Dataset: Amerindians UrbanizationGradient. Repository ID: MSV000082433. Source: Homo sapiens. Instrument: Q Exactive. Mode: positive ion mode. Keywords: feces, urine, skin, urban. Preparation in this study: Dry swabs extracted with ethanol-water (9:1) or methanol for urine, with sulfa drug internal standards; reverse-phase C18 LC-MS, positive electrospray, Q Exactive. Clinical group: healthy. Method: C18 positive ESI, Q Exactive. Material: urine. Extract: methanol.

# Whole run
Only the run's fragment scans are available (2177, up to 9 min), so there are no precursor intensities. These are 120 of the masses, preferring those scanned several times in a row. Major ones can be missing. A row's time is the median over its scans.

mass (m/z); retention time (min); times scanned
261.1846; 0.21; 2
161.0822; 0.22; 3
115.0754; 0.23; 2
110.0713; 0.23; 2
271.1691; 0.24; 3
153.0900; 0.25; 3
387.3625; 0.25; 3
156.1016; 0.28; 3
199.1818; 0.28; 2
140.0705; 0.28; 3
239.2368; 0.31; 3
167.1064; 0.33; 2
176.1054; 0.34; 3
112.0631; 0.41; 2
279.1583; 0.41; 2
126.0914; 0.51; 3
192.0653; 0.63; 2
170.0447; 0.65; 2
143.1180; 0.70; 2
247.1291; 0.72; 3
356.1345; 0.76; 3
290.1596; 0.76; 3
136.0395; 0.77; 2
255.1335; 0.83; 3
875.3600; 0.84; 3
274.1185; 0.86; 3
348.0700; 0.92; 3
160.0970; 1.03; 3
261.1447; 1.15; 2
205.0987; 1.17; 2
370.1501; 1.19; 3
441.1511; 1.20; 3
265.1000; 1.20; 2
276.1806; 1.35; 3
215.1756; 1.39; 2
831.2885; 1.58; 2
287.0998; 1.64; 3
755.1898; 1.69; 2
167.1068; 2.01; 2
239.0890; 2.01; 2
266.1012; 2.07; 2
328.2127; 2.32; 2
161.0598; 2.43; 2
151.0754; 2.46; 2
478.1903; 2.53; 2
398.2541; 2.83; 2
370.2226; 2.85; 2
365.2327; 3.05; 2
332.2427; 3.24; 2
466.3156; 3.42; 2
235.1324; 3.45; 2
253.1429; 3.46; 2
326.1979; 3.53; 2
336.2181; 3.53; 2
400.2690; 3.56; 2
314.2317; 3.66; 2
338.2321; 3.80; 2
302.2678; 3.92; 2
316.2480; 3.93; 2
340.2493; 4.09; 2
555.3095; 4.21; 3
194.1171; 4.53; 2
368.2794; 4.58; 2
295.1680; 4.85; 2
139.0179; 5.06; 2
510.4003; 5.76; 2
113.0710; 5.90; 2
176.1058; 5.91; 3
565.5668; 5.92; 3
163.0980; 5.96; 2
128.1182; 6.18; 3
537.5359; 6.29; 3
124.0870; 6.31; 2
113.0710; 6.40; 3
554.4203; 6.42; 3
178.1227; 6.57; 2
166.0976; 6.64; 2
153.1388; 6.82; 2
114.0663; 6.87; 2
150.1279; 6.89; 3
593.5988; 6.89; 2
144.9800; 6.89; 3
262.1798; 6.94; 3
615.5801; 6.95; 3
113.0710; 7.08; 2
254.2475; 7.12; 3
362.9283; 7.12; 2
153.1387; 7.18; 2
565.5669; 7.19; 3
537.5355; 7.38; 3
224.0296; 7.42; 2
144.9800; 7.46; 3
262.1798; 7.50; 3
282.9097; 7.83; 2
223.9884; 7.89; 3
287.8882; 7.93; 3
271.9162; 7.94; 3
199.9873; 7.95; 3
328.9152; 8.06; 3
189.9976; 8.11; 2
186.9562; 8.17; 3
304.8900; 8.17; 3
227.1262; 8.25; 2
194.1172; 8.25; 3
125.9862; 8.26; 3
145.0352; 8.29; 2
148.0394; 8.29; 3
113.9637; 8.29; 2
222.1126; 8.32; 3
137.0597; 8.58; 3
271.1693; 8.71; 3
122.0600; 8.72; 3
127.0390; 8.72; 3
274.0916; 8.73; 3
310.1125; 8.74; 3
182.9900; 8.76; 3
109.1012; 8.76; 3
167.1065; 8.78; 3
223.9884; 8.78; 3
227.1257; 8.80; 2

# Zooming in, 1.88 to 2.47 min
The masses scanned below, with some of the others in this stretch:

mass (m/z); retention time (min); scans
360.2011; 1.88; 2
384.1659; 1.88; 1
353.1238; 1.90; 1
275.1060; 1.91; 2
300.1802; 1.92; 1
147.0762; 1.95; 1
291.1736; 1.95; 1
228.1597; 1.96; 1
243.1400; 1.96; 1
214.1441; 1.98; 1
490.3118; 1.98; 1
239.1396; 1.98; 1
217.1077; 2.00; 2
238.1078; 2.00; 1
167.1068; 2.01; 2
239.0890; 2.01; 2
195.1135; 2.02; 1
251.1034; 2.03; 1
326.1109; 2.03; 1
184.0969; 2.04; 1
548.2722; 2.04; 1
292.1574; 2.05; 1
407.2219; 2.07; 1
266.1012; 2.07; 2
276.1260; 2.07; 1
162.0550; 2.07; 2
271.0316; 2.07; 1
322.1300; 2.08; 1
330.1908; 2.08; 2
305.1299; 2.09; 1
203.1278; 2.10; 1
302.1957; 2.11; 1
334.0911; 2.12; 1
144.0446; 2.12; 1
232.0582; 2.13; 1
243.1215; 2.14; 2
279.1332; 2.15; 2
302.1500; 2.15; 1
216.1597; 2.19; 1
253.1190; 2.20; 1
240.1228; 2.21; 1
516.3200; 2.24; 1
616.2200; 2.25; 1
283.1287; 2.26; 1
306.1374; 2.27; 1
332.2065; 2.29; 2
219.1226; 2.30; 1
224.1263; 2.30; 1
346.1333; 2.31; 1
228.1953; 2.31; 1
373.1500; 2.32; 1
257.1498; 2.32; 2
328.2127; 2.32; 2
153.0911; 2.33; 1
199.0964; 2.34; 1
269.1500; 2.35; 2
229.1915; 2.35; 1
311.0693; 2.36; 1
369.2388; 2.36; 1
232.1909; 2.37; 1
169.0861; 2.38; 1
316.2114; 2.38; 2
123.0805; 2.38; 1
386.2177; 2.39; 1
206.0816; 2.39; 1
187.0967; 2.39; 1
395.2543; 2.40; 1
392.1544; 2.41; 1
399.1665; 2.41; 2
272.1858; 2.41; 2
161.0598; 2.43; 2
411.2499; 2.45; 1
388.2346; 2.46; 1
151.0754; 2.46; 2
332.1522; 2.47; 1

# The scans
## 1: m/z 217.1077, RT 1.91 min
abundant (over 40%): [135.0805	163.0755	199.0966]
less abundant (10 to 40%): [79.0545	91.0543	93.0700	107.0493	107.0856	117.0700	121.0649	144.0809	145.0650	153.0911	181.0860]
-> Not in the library, but it fragments like Hydroxysebacic acid (O=C(O)CCCCCCC(O)CC(=O)O) offset by -2.0157 = -H2. So [M+H]+ of C10H16O5. Reads as two fewer hydrogens (one more ring or double bond). Treat the relationship as a lead only.
Peak assignments: m/z 79.0545 C6H7+; m/z 91.0543 C7H7+; m/z 93.0700 C7H9+; m/z 107.0856 C8H11+; m/z 117.0700 C9H9+; m/z 121.0649 C8H9O+; m/z 135.0805 C9H11O+; m/z 145.0650 C10H9O+; m/z 153.0911 C9H13O2+ loss of CH2O2 + H2O; m/z 163.0755 C10H11O2+ loss of 3 H2O; m/z 181.0860 C10H13O3+ loss of 2 H2O; m/z 199.0966 C10H15O4+ loss of H2O

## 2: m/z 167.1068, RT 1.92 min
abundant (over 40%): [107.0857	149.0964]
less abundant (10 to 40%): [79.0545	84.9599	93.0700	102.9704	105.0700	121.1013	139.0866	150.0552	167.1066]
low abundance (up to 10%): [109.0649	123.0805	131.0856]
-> Ion formula C10H15O2+; adduct and structure open. Estimated probability 1.00.
Peak assignments: m/z 79.0545 C6H7+ loss of C4H8O2; m/z 93.0700 C7H9+ loss of C3H6O2; m/z 105.0700 C8H9+ loss of C2H6O2; m/z 107.0857 C8H11+ loss of C2H4O2; m/z 109.0649 C7H9O+ loss of C3H6O; m/z 121.1013 C9H13+ loss of CH2O2; m/z 123.0805 C8H11O+ loss of C2H4O; m/z 131.0856 C10H11+ loss of 2 H2O; m/z 149.0964 C10H13O+ loss of H2O; m/z 167.1066 C10H15O2+ precursor

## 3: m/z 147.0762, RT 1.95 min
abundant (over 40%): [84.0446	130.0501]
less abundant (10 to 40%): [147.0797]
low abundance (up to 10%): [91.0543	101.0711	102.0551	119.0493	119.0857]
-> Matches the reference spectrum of Glutamine. Formula C5H10N2O3, ion [M+H]+, structure N=C(O)CCC(N)C(=O)O.
Peak assignments: m/z 84.0446 C4H6NO+ loss of CH5NO2; m/z 101.0711 C4H9N2O+ loss of CH2O2; m/z 102.0551 C4H8NO2+ loss of CH3NO; m/z 130.0501 C5H8NO3+ loss of NH3

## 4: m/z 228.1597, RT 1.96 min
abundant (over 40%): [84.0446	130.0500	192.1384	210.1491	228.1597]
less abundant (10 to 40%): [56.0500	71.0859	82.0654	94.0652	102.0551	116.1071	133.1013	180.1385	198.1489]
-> Ion formula C12H22NO3+; adduct and structure open. Estimated probability 1.00.
Peak assignments: m/z 56.0500 C3H6N+; m/z 71.0859 C5H11+; m/z 82.0654 C5H8N+; m/z 84.0446 C4H6NO+; m/z 94.0652 C6H8N+; m/z 102.0551 C4H8NO2+; m/z 116.1071 C6H14NO+; m/z 130.0500 C5H8NO3+ loss of C7H14; m/z 133.1013 C10H13+; m/z 180.1385 C11H18NO+ loss of CH4O2; m/z 192.1384 C12H18NO+ loss of 2 H2O; m/z 198.1489 C11H20NO2+ loss of CH2O; m/z 210.1491 C12H20NO2+ loss of H2O; m/z 228.1597 C12H22NO3+ precursor

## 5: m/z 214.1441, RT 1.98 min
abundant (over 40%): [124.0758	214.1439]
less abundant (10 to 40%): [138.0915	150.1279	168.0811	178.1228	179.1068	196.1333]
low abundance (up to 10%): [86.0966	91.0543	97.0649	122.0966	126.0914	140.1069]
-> Ion formula C11H20NO3+; adduct and structure open. Estimated probability 0.99.
Peak assignments: m/z 86.0966 C5H12N+; m/z 91.0543 C7H7+; m/z 97.0649 C6H9O+; m/z 122.0966 C8H12N+ loss of C3H8O3; m/z 124.0758 C7H10NO+ loss of C4H10O2; m/z 126.0914 C7H12NO+ loss of C4H8O2; m/z 138.0915 C8H12NO+ loss of C3H8O2; m/z 140.1069 C8H14NO+ loss of C3H6O2; m/z 150.1279 C10H16N+ loss of CH2O2 + H2O; m/z 178.1228 C11H16NO+ loss of 2 H2O; m/z 179.1068 C11H15O2+ loss of H2O + NH3; m/z 196.1333 C11H18NO2+ loss of H2O; m/z 214.1439 C11H20NO3+ precursor

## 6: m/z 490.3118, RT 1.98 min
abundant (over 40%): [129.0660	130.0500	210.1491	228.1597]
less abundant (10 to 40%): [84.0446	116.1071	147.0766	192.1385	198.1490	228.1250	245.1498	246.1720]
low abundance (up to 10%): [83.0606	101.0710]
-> Ion formula probably C23H44N3O8+. Estimated probability 0.53.
Peak assignments: m/z 83.0606 C4H7N2+; m/z 84.0446 C4H6NO+; m/z 101.0710 C4H9N2O+; m/z 116.1071 C6H14NO+; m/z 129.0660 C5H9N2O2+; m/z 130.0500 C5H8NO3+; m/z 147.0766 C5H11N2O3+; m/z 192.1385 C12H18NO+; m/z 198.1490 C11H20NO2+; m/z 210.1491 C12H20NO2+; m/z 228.1250 C14H16N2O+•; m/z 228.1597 C12H22NO3+; m/z 245.1498 C11H21N2O4+; m/z 246.1720 C15H22N2O+•

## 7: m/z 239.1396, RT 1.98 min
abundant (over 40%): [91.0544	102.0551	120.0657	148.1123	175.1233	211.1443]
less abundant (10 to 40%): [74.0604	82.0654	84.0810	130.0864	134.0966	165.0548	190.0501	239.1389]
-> Ion C12H19N2O3+, likely [M+H]+ of C12H18N2O3; structure open. Estimated probability 0.77.
Peak assignments: m/z 74.0604 C3H8NO+; m/z 82.0654 C5H8N+; m/z 84.0810 C5H10N+; m/z 91.0544 C7H7+; m/z 102.0551 C4H8NO2+; m/z 120.0657 C4H10NO3+; m/z 130.0864 C6H12NO2+; m/z 134.0966 C9H12N+; m/z 148.1123 C10H14N+ loss of C2H5NO3; m/z 165.0548 C9H9O3+ loss of C3H10N2; m/z 175.1233 C11H15N2+ loss of CH2O2 + H2O; m/z 211.1443 C11H19N2O2+ loss of CO; m/z 239.1389 C12H19N2O3+ precursor
Chance of each structure for C12H18N2O3 [M+H]+: 9% CC(=O)NC(CCCCn1cccc1)C(=O)O (in silico); 4% CC(=O)c1cccn1CCCCC(N)C(=O)O (in silico); 87% not listed

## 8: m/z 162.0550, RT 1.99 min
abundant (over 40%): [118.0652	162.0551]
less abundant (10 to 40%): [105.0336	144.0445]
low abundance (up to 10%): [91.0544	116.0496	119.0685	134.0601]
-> Tentative: Indole-3-carboxylic acid (C9H7NO2, [M+H]+), O=C(O)c1c[nH]c2ccccc12, or a close isomer.
Peak assignments: m/z 91.0544 C7H7+ loss of C2HNO2; m/z 116.0496 C8H6N+ loss of CH2O2; m/z 118.0652 C8H8N+ loss of CO2; m/z 134.0601 C8H8NO+ loss of CO; m/z 144.0445 C9H6NO+ loss of H2O; m/z 162.0551 C9H8NO2+ precursor

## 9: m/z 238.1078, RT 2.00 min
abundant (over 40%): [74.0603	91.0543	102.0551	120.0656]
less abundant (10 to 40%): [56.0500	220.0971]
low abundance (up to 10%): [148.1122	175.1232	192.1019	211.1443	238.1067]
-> [M+H]+ of C12H15NO4; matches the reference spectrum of CC(O)C(NC(=O)Cc1ccccc1)C(=O)O.
Peak assignments: m/z 56.0500 C3H6N+; m/z 74.0603 C3H8NO+; m/z 91.0543 C7H7+ benzyl/tropylium; m/z 102.0551 C4H8NO2+; m/z 120.0656 C4H10NO3+ (*NC(C(=O)O)C(C)O); m/z 192.1019 C11H14NO2+ loss of CH2O2; m/z 220.0971 C12H14NO3+ loss of H2O; m/z 238.1067 C12H16NO4+ precursor

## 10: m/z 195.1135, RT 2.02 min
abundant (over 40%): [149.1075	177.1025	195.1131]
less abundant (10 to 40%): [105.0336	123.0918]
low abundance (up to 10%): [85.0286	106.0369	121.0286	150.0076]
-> Ion formula C10H15N2O2+; adduct and structure open. Estimated probability 0.99.
Peak assignments: m/z 85.0286 C4H5O2+; m/z 105.0336 C7H5O+ loss of C3H10N2O; m/z 121.0286 C7H5O2+ loss of C3H10N2; m/z 123.0918 C7H11N2+ loss of C3H4O2; m/z 149.1075 C9H13N2+ loss of CH2O2; m/z 177.1025 C10H13N2O+ loss of H2O; m/z 195.1131 C10H15N2O2+ precursor
Chance of each structure for C10H14N2O2 [M+H]+: 11% 3-ethyl-4-(1H-imidazol-5-ylmethyl)oxolan-2-one, CCC1C(=O)OCC1Cc1cnc[nH]1; 7% Laccarin, CC(O)=C1C(O)=NC2C1=NCCC2C; 4% 3-(4,5,6,7-tetrahydro-1H-benzimidazol-2-yl)propanoic acid, O=C(O)CCc1nc2c([nH]1)CCCC2; 78% not listed

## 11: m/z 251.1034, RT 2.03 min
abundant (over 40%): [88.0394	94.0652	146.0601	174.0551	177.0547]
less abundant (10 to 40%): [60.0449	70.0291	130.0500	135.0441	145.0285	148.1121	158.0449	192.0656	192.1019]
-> C12H14N2O4, [M+H]+: CC(=O)NC(CC(=O)c1ccccc1N)C(=O)O or an isomer (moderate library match).
Peak assignments: m/z 60.0449 C2H6NO+; m/z 70.0291 C3H4NO+; m/z 88.0394 C3H6NO2+; m/z 94.0652 C6H8N+; m/z 130.0500 C5H8NO3+; m/z 146.0601 C9H8NO+; m/z 158.0449 C6H8NO4+ loss of C6H7N; m/z 174.0551 C10H8NO2+ loss of C2H7NO2; m/z 192.0656 C10H10NO3+ loss of C2H5NO

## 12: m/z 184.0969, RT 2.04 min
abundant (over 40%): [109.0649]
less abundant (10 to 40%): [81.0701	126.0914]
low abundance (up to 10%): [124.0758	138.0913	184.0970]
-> Ion C9H14NO3+, likely [M+H]+ of C9H13NO3; structure open. Estimated probability 0.71.
Peak assignments: m/z 81.0701 C6H9+; m/z 109.0649 C7H9O+ loss of C2H5NO2; m/z 124.0758 C7H10NO+ loss of C2H4O2; m/z 126.0914 C7H12NO+ loss of C2H2O2; m/z 138.0913 C8H12NO+ loss of CH2O2; m/z 184.0970 C9H14NO3+ precursor

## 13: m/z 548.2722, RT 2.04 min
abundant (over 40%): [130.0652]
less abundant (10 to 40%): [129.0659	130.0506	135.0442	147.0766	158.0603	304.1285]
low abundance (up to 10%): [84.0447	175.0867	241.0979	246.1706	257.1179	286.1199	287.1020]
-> Small ions: 147.0766 C5H11N2O3+, 130.0652 C9H8N+, 130.0506 C5H8NO3+, 129.0659 C5H9N2O2+. Possible markers: 130.0652 (indole methylene).

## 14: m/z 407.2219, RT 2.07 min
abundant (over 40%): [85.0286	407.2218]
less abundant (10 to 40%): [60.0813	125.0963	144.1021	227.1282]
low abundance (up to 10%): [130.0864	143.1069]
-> Ion C18H35N2O6S+, likely [M+H]+ of C18H34N2O6S; structure open. Estimated probability 0.90.
Peak assignments: m/z 60.0813 C3H10N+; m/z 85.0286 C4H5O2+; m/z 125.0963 C8H13O+; m/z 130.0864 C6H12NO2+; m/z 143.1069 C8H15O2+; m/z 144.1021 C7H14NO2+; m/z 227.1282 C12H19O4+; m/z 407.2218 C18H35N2O6S+ precursor
Chance of each structure for C18H34N2O6S [M+H]+: 19% CCCCCC(CC(=O)OC(CC(=O)[O-])C[N+](C)(C)C)SCC(N)C(=O)O (in silico); 81% not listed

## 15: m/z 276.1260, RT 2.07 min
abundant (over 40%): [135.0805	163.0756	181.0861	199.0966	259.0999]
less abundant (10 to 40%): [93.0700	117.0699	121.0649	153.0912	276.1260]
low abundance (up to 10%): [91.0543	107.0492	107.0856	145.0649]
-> Ion formula C12H22NO4S+; adduct and structure open. Estimated probability 0.99.
Peak assignments: m/z 91.0543 C7H7+; m/z 93.0700 C7H9+; m/z 107.0492 C7H7O+; m/z 107.0856 C8H11+; m/z 117.0699 C9H9+; m/z 121.0649 C8H9O+; m/z 135.0805 C9H11O+; m/z 145.0649 C10H9O+; m/z 153.0912 C9H13O2+; m/z 163.0756 C10H11O2+; m/z 181.0861 C10H13O3+; m/z 199.0966 C10H15O4+ loss of C2H7NS; m/z 259.0999 C12H19O4S+ loss of NH3; m/z 276.1260 C12H22NO4S+ precursor

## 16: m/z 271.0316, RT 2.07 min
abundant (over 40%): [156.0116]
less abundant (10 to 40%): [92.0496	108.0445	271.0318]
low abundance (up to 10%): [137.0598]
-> sulfamethizole, C9H10N4O2S2, [M+H]+, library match (level 2). SMILES Cc1nnc(NS(=O)(=O)c2ccc(N)cc2)s1.
Peak assignments: m/z 92.0496 C6H6N+ (*c1ccc(N)cc1); m/z 108.0445 C6H6NO+; m/z 156.0116 C6H6NO2S+ (*S(=O)(=O)c1ccc(N)cc1); m/z 271.0318 C9H11N4O2S2+ precursor

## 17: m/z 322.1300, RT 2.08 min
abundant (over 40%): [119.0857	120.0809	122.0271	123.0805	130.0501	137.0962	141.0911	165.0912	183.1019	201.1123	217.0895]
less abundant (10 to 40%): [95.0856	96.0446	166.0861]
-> Ion C13H24NO6S+, likely [M+H]+ of C13H23NO6S; structure open. Estimated probability 0.95.
Peak assignments: m/z 95.0856 C7H11+; m/z 96.0446 C5H6NO+; m/z 119.0857 C9H11+; m/z 120.0809 C8H10N+; m/z 122.0271 C3H8NO2S+; m/z 123.0805 C8H11O+; m/z 130.0501 C5H8NO3+; m/z 137.0962 C9H13O+; m/z 141.0911 C8H13O2+; m/z 165.0912 C10H13O2+; m/z 166.0861 C9H12NO2+; m/z 183.1019 C10H15O3+; m/z 201.1123 C10H17O4+; m/z 217.0895 C10H17O3S+
Chance of each structure for C13H23NO6S [M+H]+: 13% NC(CSC(CCCCCCC(=O)O)CC(=O)O)C(=O)O (in silico); 87% not listed

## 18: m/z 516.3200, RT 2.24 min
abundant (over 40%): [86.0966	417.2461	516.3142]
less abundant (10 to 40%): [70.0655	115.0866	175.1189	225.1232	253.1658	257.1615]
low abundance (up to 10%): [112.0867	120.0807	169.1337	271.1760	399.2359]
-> Small ions: 169.1337 C9H17N2O+, 120.0807 C8H10N+, 115.0866 C5H11N2O+, 112.0867 C5H10N3+, 86.0966 C5H12N+, 70.0655 C4H8N+. Possible markers: 86.0966 (leucine or isoleucine immonium), 70.0655 (proline immonium).

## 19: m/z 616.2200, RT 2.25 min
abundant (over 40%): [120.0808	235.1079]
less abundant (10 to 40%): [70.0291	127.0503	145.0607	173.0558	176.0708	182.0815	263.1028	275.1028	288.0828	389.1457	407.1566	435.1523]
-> Small ions: 173.0558 C6H9N2O4+, 145.0607 C5H9N2O3+, 127.0503 C5H7N2O2+, 120.0808 C8H10N+, 70.0291 C3H4NO+. Possible markers: 120.0808 (phenylalanine immonium).

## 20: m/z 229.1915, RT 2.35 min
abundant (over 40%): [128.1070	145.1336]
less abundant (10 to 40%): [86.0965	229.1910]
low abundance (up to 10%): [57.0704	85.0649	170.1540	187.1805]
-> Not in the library, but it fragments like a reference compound (CCC(=O)NCCCCCNC(C)=O) offset by +28.0313 = +C2H4. Formula C12H24N2O2, [M+H]+. The link is tentative.
Peak assignments: m/z 85.0649 C5H9O+; m/z 86.0965 C5H12N+; m/z 128.1070 C7H14NO+; m/z 145.1336 C7H17N2O+ loss of C5H8O; m/z 170.1540 C10H20NO+ loss of C2H5NO; m/z 187.1805 C10H23N2O+ loss of C2H2O; m/z 229.1910 C12H25N2O2+ precursor

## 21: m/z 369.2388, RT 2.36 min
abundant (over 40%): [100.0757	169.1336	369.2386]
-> Ion formula probably C19H33N2O5+. Estimated probability 0.90.
Peak assignments: m/z 100.0757 C5H10NO+; m/z 169.1336 C9H17N2O+; m/z 369.2386 C19H33N2O5+ precursor

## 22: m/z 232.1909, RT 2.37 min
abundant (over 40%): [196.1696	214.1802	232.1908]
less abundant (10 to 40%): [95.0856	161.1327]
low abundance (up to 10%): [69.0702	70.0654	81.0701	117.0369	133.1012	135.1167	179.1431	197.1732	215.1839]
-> Ion C12H26NO3+, likely [M+H]+ of C12H25NO3; structure open. Estimated probability 0.82.
Peak assignments: m/z 69.0702 C5H9+; m/z 70.0654 C4H8N+; m/z 81.0701 C6H9+; m/z 95.0856 C7H11+; m/z 133.1012 C10H13+; m/z 135.1167 C10H15+; m/z 161.1327 C12H17+; m/z 179.1431 C12H19O+ loss of 2 H2O + NH3; m/z 196.1696 C12H22NO+ loss of 2 H2O; m/z 214.1802 C12H24NO2+ loss of H2O; m/z 232.1908 C12H26NO3+ precursor

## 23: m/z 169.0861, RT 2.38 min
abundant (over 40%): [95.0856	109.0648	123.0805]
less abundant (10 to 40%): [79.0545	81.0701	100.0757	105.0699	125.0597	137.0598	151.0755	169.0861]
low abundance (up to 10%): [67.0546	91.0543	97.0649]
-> Ion formula C9H13O3+; adduct and structure open. Estimated probability 1.00.
Peak assignments: m/z 67.0546 C5H7+; m/z 79.0545 C6H7+ loss of C3H6O3; m/z 81.0701 C6H9+ loss of C3H4O3; m/z 91.0543 C7H7+ loss of C2H6O3; m/z 95.0856 C7H11+ loss of C2H2O3; m/z 97.0649 C6H9O+ loss of C3H4O2; m/z 105.0699 C8H9+ loss of CH2O2 + H2O; m/z 109.0648 C7H9O+ loss of C2H4O2; m/z 123.0805 C8H11O+ loss of CH2O2; m/z 125.0597 C7H9O2+ loss of C2H4O; m/z 137.0598 C8H9O2+ loss of CH4O; m/z 151.0755 C9H11O2+ loss of H2O; m/z 169.0861 C9H13O3+ precursor
Chance of each structure for C9H12O3 [M+H]+: 9% 3-methyl-2-(3-oxobutyl)-2H-furan-5-one, CC(=O)CCC1OC(=O)C=C1C; 4% Epoxyoxophorone, CC1(C)CC(=O)C2OC2(C)C1=O; 3% 2-(3-oxobutyl)cyclopentane-1,3-dione, CC(=O)CCC1C(=O)CCC1=O; 3% CC(=O)CCC1=C(C)COC1=O (in silico); 81% not listed

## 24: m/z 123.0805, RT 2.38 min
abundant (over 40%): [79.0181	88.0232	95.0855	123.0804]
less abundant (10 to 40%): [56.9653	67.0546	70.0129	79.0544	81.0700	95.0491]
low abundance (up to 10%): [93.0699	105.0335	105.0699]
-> Ion C8H11O+, likely [M+H]+ of C8H10O; structure open. Estimated probability 0.95.
Peak assignments: m/z 67.0546 C5H7+ loss of C3H4O; m/z 79.0181 C5H3O+ loss of C3H8; m/z 79.0544 C6H7+ loss of C2H4O; m/z 81.0700 C6H9+ loss of C2H2O; m/z 93.0699 C7H9+ loss of CH2O; m/z 95.0491 C6H7O+ loss of C2H4; m/z 95.0855 C7H11+ loss of CO; m/z 105.0699 C8H9+ loss of H2O; m/z 123.0804 C8H11O+ precursor

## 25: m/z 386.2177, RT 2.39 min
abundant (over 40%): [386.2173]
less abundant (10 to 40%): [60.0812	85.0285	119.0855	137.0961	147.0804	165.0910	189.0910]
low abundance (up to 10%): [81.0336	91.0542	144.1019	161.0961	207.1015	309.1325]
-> Ion C19H32NO7+, likely [M+H]+ of C19H31NO7; structure open. Estimated probability 0.91.
Peak assignments: m/z 60.0812 C3H10N+; m/z 81.0336 C5H5O+; m/z 85.0285 C4H5O2+; m/z 91.0542 C7H7+; m/z 119.0855 C9H11+; m/z 137.0961 C9H13O+; m/z 144.1019 C7H14NO2+; m/z 147.0804 C10H11O+; m/z 161.0961 C11H13O+; m/z 165.0910 C10H13O2+; m/z 189.0910 C12H13O2+; m/z 207.1015 C12H15O3+; m/z 309.1325 C16H21O6+; m/z 386.2173 C19H32NO7+ precursor

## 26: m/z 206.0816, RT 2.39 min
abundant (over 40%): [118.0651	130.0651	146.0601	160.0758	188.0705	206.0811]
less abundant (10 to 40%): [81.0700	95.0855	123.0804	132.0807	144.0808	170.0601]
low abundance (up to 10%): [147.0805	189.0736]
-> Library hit: Indolelactic acid; C11H11NO3; [M+H]+; O=C(O)C(O)Cc1c[nH]c2ccccc12.
Peak assignments: m/z 118.0651 C8H8N+ (*c1c[nH]c2ccccc12); m/z 130.0651 C9H8N+ indolylmethyl (quinolinium); m/z 132.0807 C9H10N+ (*Cc1c[nH]c2ccccc12); m/z 144.0808 C10H10N+ loss of CH2O3; m/z 146.0601 C9H8NO+ loss of C2H4O2; m/z 160.0758 C10H10NO+ loss of CH2O2; m/z 170.0601 C11H8NO+ loss of 2 H2O; m/z 188.0705 C11H10NO2+ loss of H2O; m/z 206.0811 C11H12NO3+ precursor

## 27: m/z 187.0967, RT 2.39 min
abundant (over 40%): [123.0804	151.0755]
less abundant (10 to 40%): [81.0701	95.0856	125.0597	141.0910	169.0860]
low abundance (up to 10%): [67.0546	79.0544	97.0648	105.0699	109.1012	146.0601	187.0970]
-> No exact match. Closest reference: Azelaic acid, O=C(O)CCCCCCCC(=O)O ([M+H]+ 189.1121), shifted by -2.0157 (-H2). Formula C9H14O4, [M+H]+. The scaffold is a hypothesis.
Peak assignments: m/z 67.0546 C5H7+; m/z 79.0544 C6H7+; m/z 81.0701 C6H9+; m/z 95.0856 C7H11+ loss of C2H4O4; m/z 105.0699 C8H9+; m/z 109.1012 C8H13+ loss of CH2O4; m/z 123.0804 C8H11O+ loss of CH2O2 + H2O; m/z 141.0910 C8H13O2+ loss of CH2O2; m/z 151.0755 C9H11O2+ loss of 2 H2O; m/z 169.0860 C9H13O3+ loss of H2O; m/z 187.0970 C9H15O4+ precursor

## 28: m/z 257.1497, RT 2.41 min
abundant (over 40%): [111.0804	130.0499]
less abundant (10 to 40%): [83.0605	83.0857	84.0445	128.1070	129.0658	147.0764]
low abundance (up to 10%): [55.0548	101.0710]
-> Ion C12H21N2O4+, likely [M+H]+ of C12H20N2O4; structure open. Estimated probability 0.74.
Peak assignments: m/z 55.0548 C4H7+; m/z 83.0605 C4H7N2+; m/z 83.0857 C6H11+; m/z 84.0445 C4H6NO+; m/z 101.0710 C4H9N2O+; m/z 111.0804 C7H11O+; m/z 128.1070 C7H14NO+; m/z 129.0658 C5H9N2O2+; m/z 130.0499 C5H8NO3+; m/z 147.0764 C5H11N2O3+
Chance of each structure for C12H20N2O4 [M+H]+: 17% N(2)-[(2E)-3-methylhex-2-enoyl]-glutamine, CCCC(C)=CC(=O)NC(CCC(N)=O)C(=O)O; 6% 5-amino-2-(hept-2-enoylamino)-5-oxopentanoic acid, CCCCC=CC(=O)NC(CCC(N)=O)C(=O)O (in silico); 77% not listed

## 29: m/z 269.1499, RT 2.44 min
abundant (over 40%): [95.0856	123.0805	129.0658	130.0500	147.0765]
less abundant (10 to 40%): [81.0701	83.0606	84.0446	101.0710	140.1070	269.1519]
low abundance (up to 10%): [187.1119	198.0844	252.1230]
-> Ion C13H21N2O4+, likely [M+H]+ of C13H20N2O4; structure open. Estimated probability 0.75.
Peak assignments: m/z 81.0701 C6H9+; m/z 83.0606 C4H7N2+; m/z 84.0446 C4H6NO+; m/z 95.0856 C7H11+; m/z 101.0710 C4H9N2O+; m/z 123.0805 C8H11O+; m/z 129.0658 C5H9N2O2+; m/z 130.0500 C5H8NO3+; m/z 140.1070 C8H14NO+; m/z 147.0765 C5H11N2O3+; m/z 252.1230 C13H18NO4+ loss of NH3; m/z 269.1519 C13H21N2O4+ precursor

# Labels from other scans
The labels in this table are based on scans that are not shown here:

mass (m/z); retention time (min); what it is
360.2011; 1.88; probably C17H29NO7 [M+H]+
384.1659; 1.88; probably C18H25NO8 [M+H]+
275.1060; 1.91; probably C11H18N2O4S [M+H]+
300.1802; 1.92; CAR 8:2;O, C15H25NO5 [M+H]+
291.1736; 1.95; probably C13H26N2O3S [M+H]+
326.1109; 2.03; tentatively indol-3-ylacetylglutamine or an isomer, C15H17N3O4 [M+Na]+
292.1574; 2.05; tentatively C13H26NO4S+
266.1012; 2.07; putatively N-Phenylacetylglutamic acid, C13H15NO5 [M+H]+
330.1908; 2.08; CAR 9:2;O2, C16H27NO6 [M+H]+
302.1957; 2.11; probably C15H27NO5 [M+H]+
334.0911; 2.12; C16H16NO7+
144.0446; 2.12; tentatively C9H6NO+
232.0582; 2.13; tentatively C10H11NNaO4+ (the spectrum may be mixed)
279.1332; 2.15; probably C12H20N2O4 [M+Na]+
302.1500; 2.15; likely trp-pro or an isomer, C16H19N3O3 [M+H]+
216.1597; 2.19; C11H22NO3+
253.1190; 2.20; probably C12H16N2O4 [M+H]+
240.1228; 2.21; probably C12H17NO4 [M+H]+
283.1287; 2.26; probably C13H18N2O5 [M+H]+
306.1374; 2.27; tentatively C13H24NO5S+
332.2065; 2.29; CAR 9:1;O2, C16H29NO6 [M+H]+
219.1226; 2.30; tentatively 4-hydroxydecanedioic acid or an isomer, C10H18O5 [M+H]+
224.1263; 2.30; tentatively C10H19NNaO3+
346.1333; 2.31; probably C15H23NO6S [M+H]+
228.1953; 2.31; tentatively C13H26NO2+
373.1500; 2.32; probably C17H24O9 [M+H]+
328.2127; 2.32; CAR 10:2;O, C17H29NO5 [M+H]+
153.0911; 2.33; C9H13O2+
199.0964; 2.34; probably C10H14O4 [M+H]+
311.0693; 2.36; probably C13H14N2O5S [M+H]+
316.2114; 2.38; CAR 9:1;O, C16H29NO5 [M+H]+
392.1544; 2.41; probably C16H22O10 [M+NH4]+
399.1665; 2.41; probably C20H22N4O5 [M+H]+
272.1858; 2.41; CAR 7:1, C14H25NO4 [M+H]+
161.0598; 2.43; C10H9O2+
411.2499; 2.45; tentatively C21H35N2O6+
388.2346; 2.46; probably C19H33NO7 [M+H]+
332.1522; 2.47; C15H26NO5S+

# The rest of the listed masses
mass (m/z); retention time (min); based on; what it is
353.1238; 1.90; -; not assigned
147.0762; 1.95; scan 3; putatively Glutamine, C5H10N2O3 [M+H]+
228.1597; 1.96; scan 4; C12H22NO3+
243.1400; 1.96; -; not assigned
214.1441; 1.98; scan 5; C11H20NO3+
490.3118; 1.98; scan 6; tentatively C23H44N3O8+
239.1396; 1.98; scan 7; probably C12H18N2O3 [M+H]+
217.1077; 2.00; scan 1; probably C10H16O5 [M+H]+
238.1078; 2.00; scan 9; putatively CC(O)C(NC(=O)Cc1ccccc1)C(=O)O, C12H15NO4 [M+H]+
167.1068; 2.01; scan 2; C10H15O2+
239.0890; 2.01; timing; probably [M+Na]+ of the molecule that gives 217.1077 (C10H16O5)
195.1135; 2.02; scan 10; C10H15N2O2+
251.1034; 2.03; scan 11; tentatively CC(=O)NC(CC(=O)c1ccccc1N)C(=O)O or an isomer, C12H14N2O4 [M+H]+
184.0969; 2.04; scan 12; probably C9H13NO3 [M+H]+
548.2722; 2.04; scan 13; not assigned
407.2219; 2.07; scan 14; probably C18H34N2O6S [M+H]+
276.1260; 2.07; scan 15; C12H22NO4S+
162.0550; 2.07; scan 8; tentatively Indole-3-carboxylic acid or an isomer, C9H7NO2 [M+H]+
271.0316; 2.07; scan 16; putatively sulfamethizole, C9H10N4O2S2 [M+H]+, often an added standard
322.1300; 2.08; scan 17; probably C13H23NO6S [M+H]+
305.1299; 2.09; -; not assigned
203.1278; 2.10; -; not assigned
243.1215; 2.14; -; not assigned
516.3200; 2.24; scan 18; not assigned
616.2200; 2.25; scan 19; not assigned
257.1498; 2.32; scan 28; probably C12H20N2O4 [M+H]+
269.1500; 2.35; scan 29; probably C13H20N2O4 [M+H]+
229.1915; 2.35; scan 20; probably C12H24N2O2 [M+H]+
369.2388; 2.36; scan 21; tentatively C19H33N2O5+
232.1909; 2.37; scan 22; probably C12H25NO3 [M+H]+
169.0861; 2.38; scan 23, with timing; probably [M+H-H2O]+ of the molecule that gives 187.0967 (C9H14O4)
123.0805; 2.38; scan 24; probably C8H10O [M+H]+
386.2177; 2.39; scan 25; probably C19H31NO7 [M+H]+
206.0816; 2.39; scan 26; putatively Indolelactic acid, C11H11NO3 [M+H]+
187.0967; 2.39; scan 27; probably C9H14O4 [M+H]+
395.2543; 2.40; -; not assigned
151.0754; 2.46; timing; probably [M+H-2H2O]+ of the molecule that gives 187.0967 (C9H14O4)

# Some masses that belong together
- At 2.00 min, 2 masses probably come from one molecule, C10H16O5: 217.1077 [M+H]+ and 239.0890 [M+Na]+.
- At 2.39 min, 3 masses probably come from one molecule, C9H14O4: 187.0967 [M+H]+, 169.0861 [M+H-H2O]+ and 151.0754 [M+H-2H2O]+.